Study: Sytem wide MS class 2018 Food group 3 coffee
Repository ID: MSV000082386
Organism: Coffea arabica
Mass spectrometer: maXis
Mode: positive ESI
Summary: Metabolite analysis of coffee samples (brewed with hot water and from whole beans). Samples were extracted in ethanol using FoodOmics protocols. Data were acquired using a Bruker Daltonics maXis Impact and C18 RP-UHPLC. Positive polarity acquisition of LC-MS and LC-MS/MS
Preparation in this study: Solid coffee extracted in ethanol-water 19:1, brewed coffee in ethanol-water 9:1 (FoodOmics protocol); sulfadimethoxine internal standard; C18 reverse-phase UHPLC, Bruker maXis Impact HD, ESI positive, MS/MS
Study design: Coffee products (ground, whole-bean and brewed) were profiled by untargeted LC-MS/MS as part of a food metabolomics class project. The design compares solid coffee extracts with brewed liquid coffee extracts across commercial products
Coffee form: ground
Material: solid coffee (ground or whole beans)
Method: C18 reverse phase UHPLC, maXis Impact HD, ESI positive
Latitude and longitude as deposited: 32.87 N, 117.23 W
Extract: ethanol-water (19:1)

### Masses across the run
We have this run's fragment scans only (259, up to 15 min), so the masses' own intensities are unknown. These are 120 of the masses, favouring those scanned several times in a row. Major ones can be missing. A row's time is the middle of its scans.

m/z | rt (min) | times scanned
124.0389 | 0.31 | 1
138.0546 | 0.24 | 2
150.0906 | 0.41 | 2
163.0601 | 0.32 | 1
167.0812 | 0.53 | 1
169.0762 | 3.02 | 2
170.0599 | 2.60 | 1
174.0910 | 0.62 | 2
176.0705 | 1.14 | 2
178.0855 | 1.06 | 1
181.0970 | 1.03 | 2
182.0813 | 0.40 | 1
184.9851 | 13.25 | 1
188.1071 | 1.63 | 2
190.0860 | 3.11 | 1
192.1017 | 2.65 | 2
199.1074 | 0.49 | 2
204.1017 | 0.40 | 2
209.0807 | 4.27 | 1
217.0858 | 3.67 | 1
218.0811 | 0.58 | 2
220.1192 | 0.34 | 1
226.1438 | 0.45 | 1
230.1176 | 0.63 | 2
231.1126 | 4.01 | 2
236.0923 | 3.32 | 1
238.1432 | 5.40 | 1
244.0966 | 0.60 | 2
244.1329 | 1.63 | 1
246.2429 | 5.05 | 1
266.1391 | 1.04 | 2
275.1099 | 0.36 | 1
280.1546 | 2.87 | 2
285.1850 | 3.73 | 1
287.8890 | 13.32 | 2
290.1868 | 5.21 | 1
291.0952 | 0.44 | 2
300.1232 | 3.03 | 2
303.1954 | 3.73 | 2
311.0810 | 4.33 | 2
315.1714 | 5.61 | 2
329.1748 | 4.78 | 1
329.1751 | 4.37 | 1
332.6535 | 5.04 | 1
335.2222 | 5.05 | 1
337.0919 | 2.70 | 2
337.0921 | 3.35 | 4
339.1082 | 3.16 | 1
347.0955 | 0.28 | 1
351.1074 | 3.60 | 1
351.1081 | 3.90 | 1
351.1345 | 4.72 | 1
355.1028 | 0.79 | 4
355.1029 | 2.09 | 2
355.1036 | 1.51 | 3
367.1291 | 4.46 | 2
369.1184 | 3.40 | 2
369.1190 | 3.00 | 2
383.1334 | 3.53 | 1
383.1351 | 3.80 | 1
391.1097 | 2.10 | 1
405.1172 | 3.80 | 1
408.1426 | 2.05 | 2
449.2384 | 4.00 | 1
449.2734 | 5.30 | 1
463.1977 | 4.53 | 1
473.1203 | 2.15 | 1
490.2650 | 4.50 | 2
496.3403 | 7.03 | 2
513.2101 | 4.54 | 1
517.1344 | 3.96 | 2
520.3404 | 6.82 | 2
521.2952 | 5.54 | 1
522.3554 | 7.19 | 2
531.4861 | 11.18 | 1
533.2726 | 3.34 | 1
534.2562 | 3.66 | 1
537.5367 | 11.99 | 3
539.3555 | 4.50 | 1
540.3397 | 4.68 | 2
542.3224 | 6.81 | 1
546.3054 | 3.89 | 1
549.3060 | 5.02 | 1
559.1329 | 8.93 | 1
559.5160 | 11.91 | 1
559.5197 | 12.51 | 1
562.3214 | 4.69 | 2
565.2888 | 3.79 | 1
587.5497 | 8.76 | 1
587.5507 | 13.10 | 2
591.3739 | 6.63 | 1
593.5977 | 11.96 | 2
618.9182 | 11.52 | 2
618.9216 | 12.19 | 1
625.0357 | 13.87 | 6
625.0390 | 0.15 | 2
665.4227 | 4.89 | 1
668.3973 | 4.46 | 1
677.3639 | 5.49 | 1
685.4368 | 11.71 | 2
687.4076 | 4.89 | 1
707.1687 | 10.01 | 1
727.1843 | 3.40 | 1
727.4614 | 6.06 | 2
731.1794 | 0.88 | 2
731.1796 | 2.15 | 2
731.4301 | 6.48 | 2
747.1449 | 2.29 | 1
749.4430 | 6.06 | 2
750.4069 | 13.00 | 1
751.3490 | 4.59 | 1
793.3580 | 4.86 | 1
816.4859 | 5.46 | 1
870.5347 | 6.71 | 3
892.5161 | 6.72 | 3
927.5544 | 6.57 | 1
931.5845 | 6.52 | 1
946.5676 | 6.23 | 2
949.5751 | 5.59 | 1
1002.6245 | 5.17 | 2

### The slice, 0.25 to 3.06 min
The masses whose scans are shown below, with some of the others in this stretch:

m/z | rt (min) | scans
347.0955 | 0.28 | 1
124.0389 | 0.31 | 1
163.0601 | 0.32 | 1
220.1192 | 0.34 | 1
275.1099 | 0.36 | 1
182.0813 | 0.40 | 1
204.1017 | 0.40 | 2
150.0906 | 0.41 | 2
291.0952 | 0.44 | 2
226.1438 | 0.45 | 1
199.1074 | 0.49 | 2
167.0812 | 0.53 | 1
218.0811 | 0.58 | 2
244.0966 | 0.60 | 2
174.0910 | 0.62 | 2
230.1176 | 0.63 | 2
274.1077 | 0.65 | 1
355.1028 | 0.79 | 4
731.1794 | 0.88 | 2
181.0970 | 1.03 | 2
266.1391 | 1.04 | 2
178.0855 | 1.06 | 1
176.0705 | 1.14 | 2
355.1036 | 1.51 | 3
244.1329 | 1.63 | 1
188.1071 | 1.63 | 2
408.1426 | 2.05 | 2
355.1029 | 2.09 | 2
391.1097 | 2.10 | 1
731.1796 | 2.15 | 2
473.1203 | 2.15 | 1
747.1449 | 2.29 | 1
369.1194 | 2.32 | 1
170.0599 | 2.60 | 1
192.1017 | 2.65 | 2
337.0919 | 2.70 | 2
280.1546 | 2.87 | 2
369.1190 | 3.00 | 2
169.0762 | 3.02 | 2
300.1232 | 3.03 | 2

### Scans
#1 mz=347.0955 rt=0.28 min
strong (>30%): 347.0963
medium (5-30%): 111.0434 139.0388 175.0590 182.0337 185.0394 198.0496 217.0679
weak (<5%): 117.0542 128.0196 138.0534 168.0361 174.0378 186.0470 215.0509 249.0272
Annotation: Losses from the precursor: C5H8O4 to 215.0509. By mass alone: 139.0388 C7H7O3+, 117.0542 C5H9O3+. No confident formula. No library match.

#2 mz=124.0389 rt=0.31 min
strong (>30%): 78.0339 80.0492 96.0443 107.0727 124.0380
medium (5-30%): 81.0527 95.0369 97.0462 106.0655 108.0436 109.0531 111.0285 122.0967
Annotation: Losses from the precursor: CO to 96.0443, CO2 to 80.0492, CH2O2 to 78.0339. Likely nicotinic acid, O=C(O)c1cccnc1 (C6H5NO2, [M+H]+). Class: Pyridines and derivatives.
Chance of each structure for C6H5NO2 [M+H]+:
- 84% nicotinic acid, O=C(O)c1cccnc1
- 4% 1,4-dihydrofuro[3,4-b]pyrrol-6-one, O=C1OCc2cc[nH]c21
- 12% none of these

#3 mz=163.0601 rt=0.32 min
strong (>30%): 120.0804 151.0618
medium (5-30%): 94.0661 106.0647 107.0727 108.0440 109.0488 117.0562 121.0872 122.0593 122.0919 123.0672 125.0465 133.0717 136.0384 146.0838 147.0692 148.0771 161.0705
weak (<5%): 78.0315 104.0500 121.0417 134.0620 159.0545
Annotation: By mass alone: 109.0488 C3H9O4+. No confident formula. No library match.

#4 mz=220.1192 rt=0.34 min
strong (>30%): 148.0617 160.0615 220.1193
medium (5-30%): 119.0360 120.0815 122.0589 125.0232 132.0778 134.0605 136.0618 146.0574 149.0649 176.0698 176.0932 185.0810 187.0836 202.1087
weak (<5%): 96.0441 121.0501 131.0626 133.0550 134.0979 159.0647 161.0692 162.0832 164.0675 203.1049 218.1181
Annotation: Losses from the precursor: H2O to 202.1087. Tentatively Zeatin, CC(=CCNc1nc[nH]c2ncnc1-2)CO (C10H13N5O, [M+H]+). Class: Imidazopyrimidines.
Chance of each structure for C10H13N5O [M+H]+:
- 51% Zeatin, CC(=CCNc1nc[nH]c2ncnc1-2)CO
- 7% CC1(C)OC1CNc1ncnc2nc[nH]c12 (in silico)
- 4% 3-ethyl-1-(7H-purin-6-yl)azetidin-3-ol, CCC1(O)CN(c2ncnc3nc[nH]c23)C1
- 38% none of these

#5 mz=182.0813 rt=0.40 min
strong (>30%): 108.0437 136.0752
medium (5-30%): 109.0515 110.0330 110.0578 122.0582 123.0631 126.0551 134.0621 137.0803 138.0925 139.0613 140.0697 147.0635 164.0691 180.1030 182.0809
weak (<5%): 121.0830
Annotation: Losses from the precursor: H2O to 164.0691, CH2O2 to 136.0752. Likely formula C9H11NO3 ([M+H]+, ion C9H12NO3+). A better scan would help confirm this.

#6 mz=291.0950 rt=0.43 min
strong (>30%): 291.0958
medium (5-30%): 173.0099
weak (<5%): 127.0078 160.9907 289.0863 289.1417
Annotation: Best ion formula, uncertain: C12H16N2NaO5+. A better scan would help confirm this.

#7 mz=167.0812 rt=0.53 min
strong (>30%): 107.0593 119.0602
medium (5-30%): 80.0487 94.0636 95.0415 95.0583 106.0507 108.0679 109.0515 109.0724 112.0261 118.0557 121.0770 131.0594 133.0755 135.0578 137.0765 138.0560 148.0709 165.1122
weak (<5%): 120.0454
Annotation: Losses from the precursor: 2 H2O to 131.0594, C2H4O2 to 107.0593. Likely formula C8H10N2O2 ([M+H]+, ion C8H11N2O2+).
Chance of each structure for C8H10N2O2 [M+H]+:
- 25% [(7S)-7,8-dihydro-5H-pyrano[3,4-b]pyrazin-7-yl]methanol, OCC1Cc2nccnc2CO1
- 21% 5,7,8,9-tetrahydrooxepino[3,4-b]pyrazin-8-ol, OC1COCc2nccnc2C1
- 54% none of these

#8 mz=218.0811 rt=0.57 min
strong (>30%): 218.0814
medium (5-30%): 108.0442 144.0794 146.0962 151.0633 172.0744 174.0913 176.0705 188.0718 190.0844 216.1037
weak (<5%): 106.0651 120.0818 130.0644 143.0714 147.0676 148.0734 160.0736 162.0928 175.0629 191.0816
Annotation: Losses from the precursor: CO to 190.0844, CO2 to 174.0913, CH2O2 to 172.0744, C2H2O3 to 144.0794. Likely formula C12H11NO3 ([M+H]+, ion C12H12NO3+).

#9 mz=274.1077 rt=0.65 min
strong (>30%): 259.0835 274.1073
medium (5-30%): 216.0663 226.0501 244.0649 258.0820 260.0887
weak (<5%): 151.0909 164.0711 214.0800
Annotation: Likely formula C15H15NO4 ([M+H]+, ion C15H16NO4+). A better scan would help confirm this.

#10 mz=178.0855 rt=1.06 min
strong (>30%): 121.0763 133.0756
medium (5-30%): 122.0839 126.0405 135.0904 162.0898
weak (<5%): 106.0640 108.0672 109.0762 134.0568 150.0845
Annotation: By mass alone: 133.0756 C8H9N2+. No confident formula. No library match.

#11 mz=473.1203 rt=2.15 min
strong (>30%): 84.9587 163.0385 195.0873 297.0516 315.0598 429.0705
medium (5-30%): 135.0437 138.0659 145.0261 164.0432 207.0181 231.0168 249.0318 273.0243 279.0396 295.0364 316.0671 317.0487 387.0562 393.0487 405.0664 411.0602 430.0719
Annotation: Tentative formulas, best first: C14H27N4O10P2+ 0.20. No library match.

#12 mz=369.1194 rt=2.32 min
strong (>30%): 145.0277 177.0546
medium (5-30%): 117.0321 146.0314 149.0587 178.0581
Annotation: [M+H]+ of C17H20O9: 3-O-Feruloylquinic acid, COc1cc(C=CC(=O)OC2CC(O)(C(=O)O)CC(O)C2O)ccc1O, or an isomer much like it. Class: Organooxygen compounds.
Chance of each structure for C17H20O9 [M+H]+:
- 34% 3-O-Feruloylquinic acid, COc1cc(C=CC(=O)OC2CC(O)(C(=O)O)CC(O)C2O)ccc1O
- 8% COc1ccc(C=CC(=O)OC2CC(O)(C(=O)O)CC(O)C2O)cc1O
- 4% 4-Feruloylquinic acid, COc1cc(C=CC(=O)OC2C(O)CC(O)(C(=O)O)CC2O)ccc1O
- 54% none of these

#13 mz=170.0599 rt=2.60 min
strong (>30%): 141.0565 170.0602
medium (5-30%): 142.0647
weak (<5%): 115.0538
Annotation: Losses from the precursor: CO to 142.0647. Likely formula C11H7NO ([M+H]+, ion C11H8NO+).

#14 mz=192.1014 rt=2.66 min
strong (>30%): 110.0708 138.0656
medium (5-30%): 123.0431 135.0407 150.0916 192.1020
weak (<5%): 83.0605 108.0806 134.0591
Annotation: Composition C11H14NO2+; not identified further. A better scan would help confirm this. Some main peaks are unassigned, so the spectrum may be mixed.

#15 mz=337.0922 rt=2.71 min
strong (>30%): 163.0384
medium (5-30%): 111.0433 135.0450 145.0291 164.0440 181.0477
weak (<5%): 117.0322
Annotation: Best ion formula, uncertain: C16H17O8+. This ion alone may not settle the call.

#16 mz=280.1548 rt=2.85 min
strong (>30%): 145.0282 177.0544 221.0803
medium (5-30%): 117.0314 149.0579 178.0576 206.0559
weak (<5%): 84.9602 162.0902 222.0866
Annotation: Losses from the precursor: C3H9N to 221.0803. Likely Feruloylcholine, COc1cc(C=CC(=O)OCC[N+](C)(C)C)ccc1O (C15H22NO4, [M]+). Class: Cinnamic acids and derivatives.
Chance of each structure for C15H22NO4 [M]+:
- 77% Feruloylcholine, COc1cc(C=CC(=O)OCC[N+](C)(C)C)ccc1O
- 5% COc1ccc(C=CC(=O)OCC[N+](C)(C)C)cc1O
- 18% none of these

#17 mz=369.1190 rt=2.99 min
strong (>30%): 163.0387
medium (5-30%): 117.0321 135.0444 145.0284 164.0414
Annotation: Likely formula C17H20O9 ([M+H]+, ion C17H21O9+). Class: Cinnamic acids and derivatives.

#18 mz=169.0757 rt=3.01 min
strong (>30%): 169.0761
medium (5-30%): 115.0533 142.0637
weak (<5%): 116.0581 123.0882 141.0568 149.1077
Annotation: Losses from the precursor: HCN to 142.0637. Tentatively Norharman, c1ccc2c(c1)[nH]c1cnccc12 (C11H8N2, [M+H]+).
Chance of each structure for C11H8N2 [M+H]+:
- 53% Norharman, c1ccc2c(c1)[nH]c1cnccc12
- 4% 5-Carboline, c1ccc2c(c1)[nH]c1ccncc12
- 43% none of these

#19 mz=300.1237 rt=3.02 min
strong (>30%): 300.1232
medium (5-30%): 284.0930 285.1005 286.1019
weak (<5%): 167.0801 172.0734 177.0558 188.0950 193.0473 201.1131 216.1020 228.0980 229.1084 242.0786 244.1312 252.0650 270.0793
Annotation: Best ion formula, uncertain: C17H18NO4+. A better scan would help confirm this.

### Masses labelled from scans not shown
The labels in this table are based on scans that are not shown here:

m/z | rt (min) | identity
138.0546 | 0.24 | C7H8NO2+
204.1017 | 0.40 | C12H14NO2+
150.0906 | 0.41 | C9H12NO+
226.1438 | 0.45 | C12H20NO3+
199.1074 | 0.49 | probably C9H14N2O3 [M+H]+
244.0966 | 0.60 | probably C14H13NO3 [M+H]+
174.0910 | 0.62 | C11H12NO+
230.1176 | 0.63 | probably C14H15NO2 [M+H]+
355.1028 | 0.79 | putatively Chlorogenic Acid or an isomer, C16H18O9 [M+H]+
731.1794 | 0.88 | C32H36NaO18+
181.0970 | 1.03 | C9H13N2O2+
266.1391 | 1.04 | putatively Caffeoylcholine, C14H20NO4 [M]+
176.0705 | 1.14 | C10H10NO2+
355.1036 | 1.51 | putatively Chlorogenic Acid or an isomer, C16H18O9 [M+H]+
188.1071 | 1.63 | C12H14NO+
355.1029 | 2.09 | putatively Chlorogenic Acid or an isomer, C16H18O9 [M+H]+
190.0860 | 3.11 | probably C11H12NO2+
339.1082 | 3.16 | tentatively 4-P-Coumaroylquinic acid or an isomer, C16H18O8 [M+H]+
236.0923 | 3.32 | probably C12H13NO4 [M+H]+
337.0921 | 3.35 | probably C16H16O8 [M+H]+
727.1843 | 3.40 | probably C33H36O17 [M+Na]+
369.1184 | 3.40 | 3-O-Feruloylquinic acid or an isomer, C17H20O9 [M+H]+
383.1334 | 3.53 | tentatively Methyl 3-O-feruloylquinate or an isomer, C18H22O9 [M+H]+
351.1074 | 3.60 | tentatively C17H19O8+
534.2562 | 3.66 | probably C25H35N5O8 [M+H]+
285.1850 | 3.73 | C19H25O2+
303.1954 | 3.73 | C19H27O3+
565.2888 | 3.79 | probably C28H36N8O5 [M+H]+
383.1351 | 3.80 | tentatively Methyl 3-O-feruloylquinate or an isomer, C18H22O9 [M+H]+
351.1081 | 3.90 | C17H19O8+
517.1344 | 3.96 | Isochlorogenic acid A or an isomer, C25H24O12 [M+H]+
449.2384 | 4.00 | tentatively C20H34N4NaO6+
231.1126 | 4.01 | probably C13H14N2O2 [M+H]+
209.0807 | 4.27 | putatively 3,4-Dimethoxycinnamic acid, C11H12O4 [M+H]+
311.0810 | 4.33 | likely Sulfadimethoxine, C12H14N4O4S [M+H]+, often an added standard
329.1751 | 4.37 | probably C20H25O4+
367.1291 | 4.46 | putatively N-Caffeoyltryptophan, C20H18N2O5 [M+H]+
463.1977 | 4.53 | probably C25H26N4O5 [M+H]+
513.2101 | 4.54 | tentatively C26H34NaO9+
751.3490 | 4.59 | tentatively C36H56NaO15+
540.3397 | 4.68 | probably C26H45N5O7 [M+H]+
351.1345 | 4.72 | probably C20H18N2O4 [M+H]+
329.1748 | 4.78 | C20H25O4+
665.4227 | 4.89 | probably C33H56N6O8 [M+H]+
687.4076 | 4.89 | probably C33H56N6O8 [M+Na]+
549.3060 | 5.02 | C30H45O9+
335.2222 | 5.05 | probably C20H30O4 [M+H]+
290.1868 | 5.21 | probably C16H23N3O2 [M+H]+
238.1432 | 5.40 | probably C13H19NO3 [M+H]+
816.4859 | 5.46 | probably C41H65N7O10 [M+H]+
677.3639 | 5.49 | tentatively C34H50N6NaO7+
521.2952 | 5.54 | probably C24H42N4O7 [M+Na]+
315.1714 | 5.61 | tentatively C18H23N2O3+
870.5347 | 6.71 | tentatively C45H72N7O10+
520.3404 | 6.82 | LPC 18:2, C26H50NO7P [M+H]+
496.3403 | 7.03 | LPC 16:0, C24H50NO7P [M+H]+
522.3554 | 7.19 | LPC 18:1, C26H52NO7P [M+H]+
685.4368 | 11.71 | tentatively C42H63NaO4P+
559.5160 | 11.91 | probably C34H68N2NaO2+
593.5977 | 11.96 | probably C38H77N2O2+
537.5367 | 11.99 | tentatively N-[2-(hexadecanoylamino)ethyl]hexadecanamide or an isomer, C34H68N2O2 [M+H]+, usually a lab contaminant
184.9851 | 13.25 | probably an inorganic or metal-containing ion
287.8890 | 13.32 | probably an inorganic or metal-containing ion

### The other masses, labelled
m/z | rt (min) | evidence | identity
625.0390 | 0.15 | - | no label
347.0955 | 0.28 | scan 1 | no label
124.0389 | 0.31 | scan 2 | likely nicotinic acid, C6H5NO2 [M+H]+
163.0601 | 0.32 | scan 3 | no label
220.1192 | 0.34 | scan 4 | tentatively Zeatin, C10H13N5O [M+H]+
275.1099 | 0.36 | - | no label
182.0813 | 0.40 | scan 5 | probably C9H11NO3 [M+H]+
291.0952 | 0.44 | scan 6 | tentatively C12H16N2NaO5+
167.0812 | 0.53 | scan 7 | probably C8H10N2O2 [M+H]+
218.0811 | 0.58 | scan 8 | probably C12H11NO3 [M+H]+
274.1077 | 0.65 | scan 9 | probably C15H15NO4 [M+H]+
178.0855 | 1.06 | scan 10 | no label
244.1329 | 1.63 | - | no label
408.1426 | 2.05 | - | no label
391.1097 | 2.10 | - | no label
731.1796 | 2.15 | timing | probably [2M+Na]+ of the molecule that gives 355.1029 (putatively Chlorogenic Acid or an isomer)
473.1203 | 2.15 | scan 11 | no label
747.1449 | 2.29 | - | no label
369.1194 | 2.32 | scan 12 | 3-O-Feruloylquinic acid or an isomer, C17H20O9 [M+H]+
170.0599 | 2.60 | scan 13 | probably C11H7NO [M+H]+
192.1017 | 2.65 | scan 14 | probably C11H14NO2+ (the spectrum may be mixed)
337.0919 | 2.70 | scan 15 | tentatively C16H17O8+
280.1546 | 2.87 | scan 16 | likely Feruloylcholine, C15H22NO4 [M]+
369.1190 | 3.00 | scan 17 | probably C17H20O9 [M+H]+
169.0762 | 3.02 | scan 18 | tentatively Norharman, C11H8N2 [M+H]+
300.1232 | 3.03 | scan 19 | tentatively C17H18NO4+
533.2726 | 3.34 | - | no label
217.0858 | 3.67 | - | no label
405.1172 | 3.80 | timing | probably [M+Na]+ of the molecule that gives 383.1351 (tentatively Methyl 3-O-feruloylquinate or an isomer)
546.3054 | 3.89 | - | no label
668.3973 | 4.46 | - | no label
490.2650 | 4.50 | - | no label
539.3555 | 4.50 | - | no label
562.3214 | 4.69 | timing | probably [M+Na]+ of the molecule that gives 540.3397 (C26H45N5O7)
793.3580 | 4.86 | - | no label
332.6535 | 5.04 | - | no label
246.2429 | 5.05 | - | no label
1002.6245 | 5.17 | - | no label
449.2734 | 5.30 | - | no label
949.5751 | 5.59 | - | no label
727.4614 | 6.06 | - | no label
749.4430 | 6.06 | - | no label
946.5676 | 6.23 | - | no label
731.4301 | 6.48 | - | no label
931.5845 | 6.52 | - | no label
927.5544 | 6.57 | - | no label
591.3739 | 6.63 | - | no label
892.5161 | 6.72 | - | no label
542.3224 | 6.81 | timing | probably [M+Na]+ of the molecule that gives 520.3404 (LPC 18:2)
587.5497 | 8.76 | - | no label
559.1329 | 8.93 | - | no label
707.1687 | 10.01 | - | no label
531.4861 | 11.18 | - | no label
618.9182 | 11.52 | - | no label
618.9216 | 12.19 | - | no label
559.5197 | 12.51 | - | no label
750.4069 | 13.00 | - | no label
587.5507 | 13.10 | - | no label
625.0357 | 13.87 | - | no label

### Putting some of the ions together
- At 2.09 min, 2 masses probably come from one molecule, putatively Chlorogenic Acid or an isomer (C16H18O9): 355.1029 [M+H]+ and 731.1796 [2M+Na]+.
- At 3.80 min, 2 masses probably come from one molecule, tentatively Methyl 3-O-feruloylquinate or an isomer (C18H22O9): 383.1351 [M+H]+ and 405.1172 [M+Na]+.
- At 4.68 min, 2 masses probably come from one molecule, C26H45N5O7: 540.3397 [M+H]+ and 562.3214 [M+Na]+.
- At 6.82 min, 2 masses probably come from one molecule, LPC 18:2 (C26H50NO7P): 520.3404 [M+H]+ and 542.3224 [M+Na]+.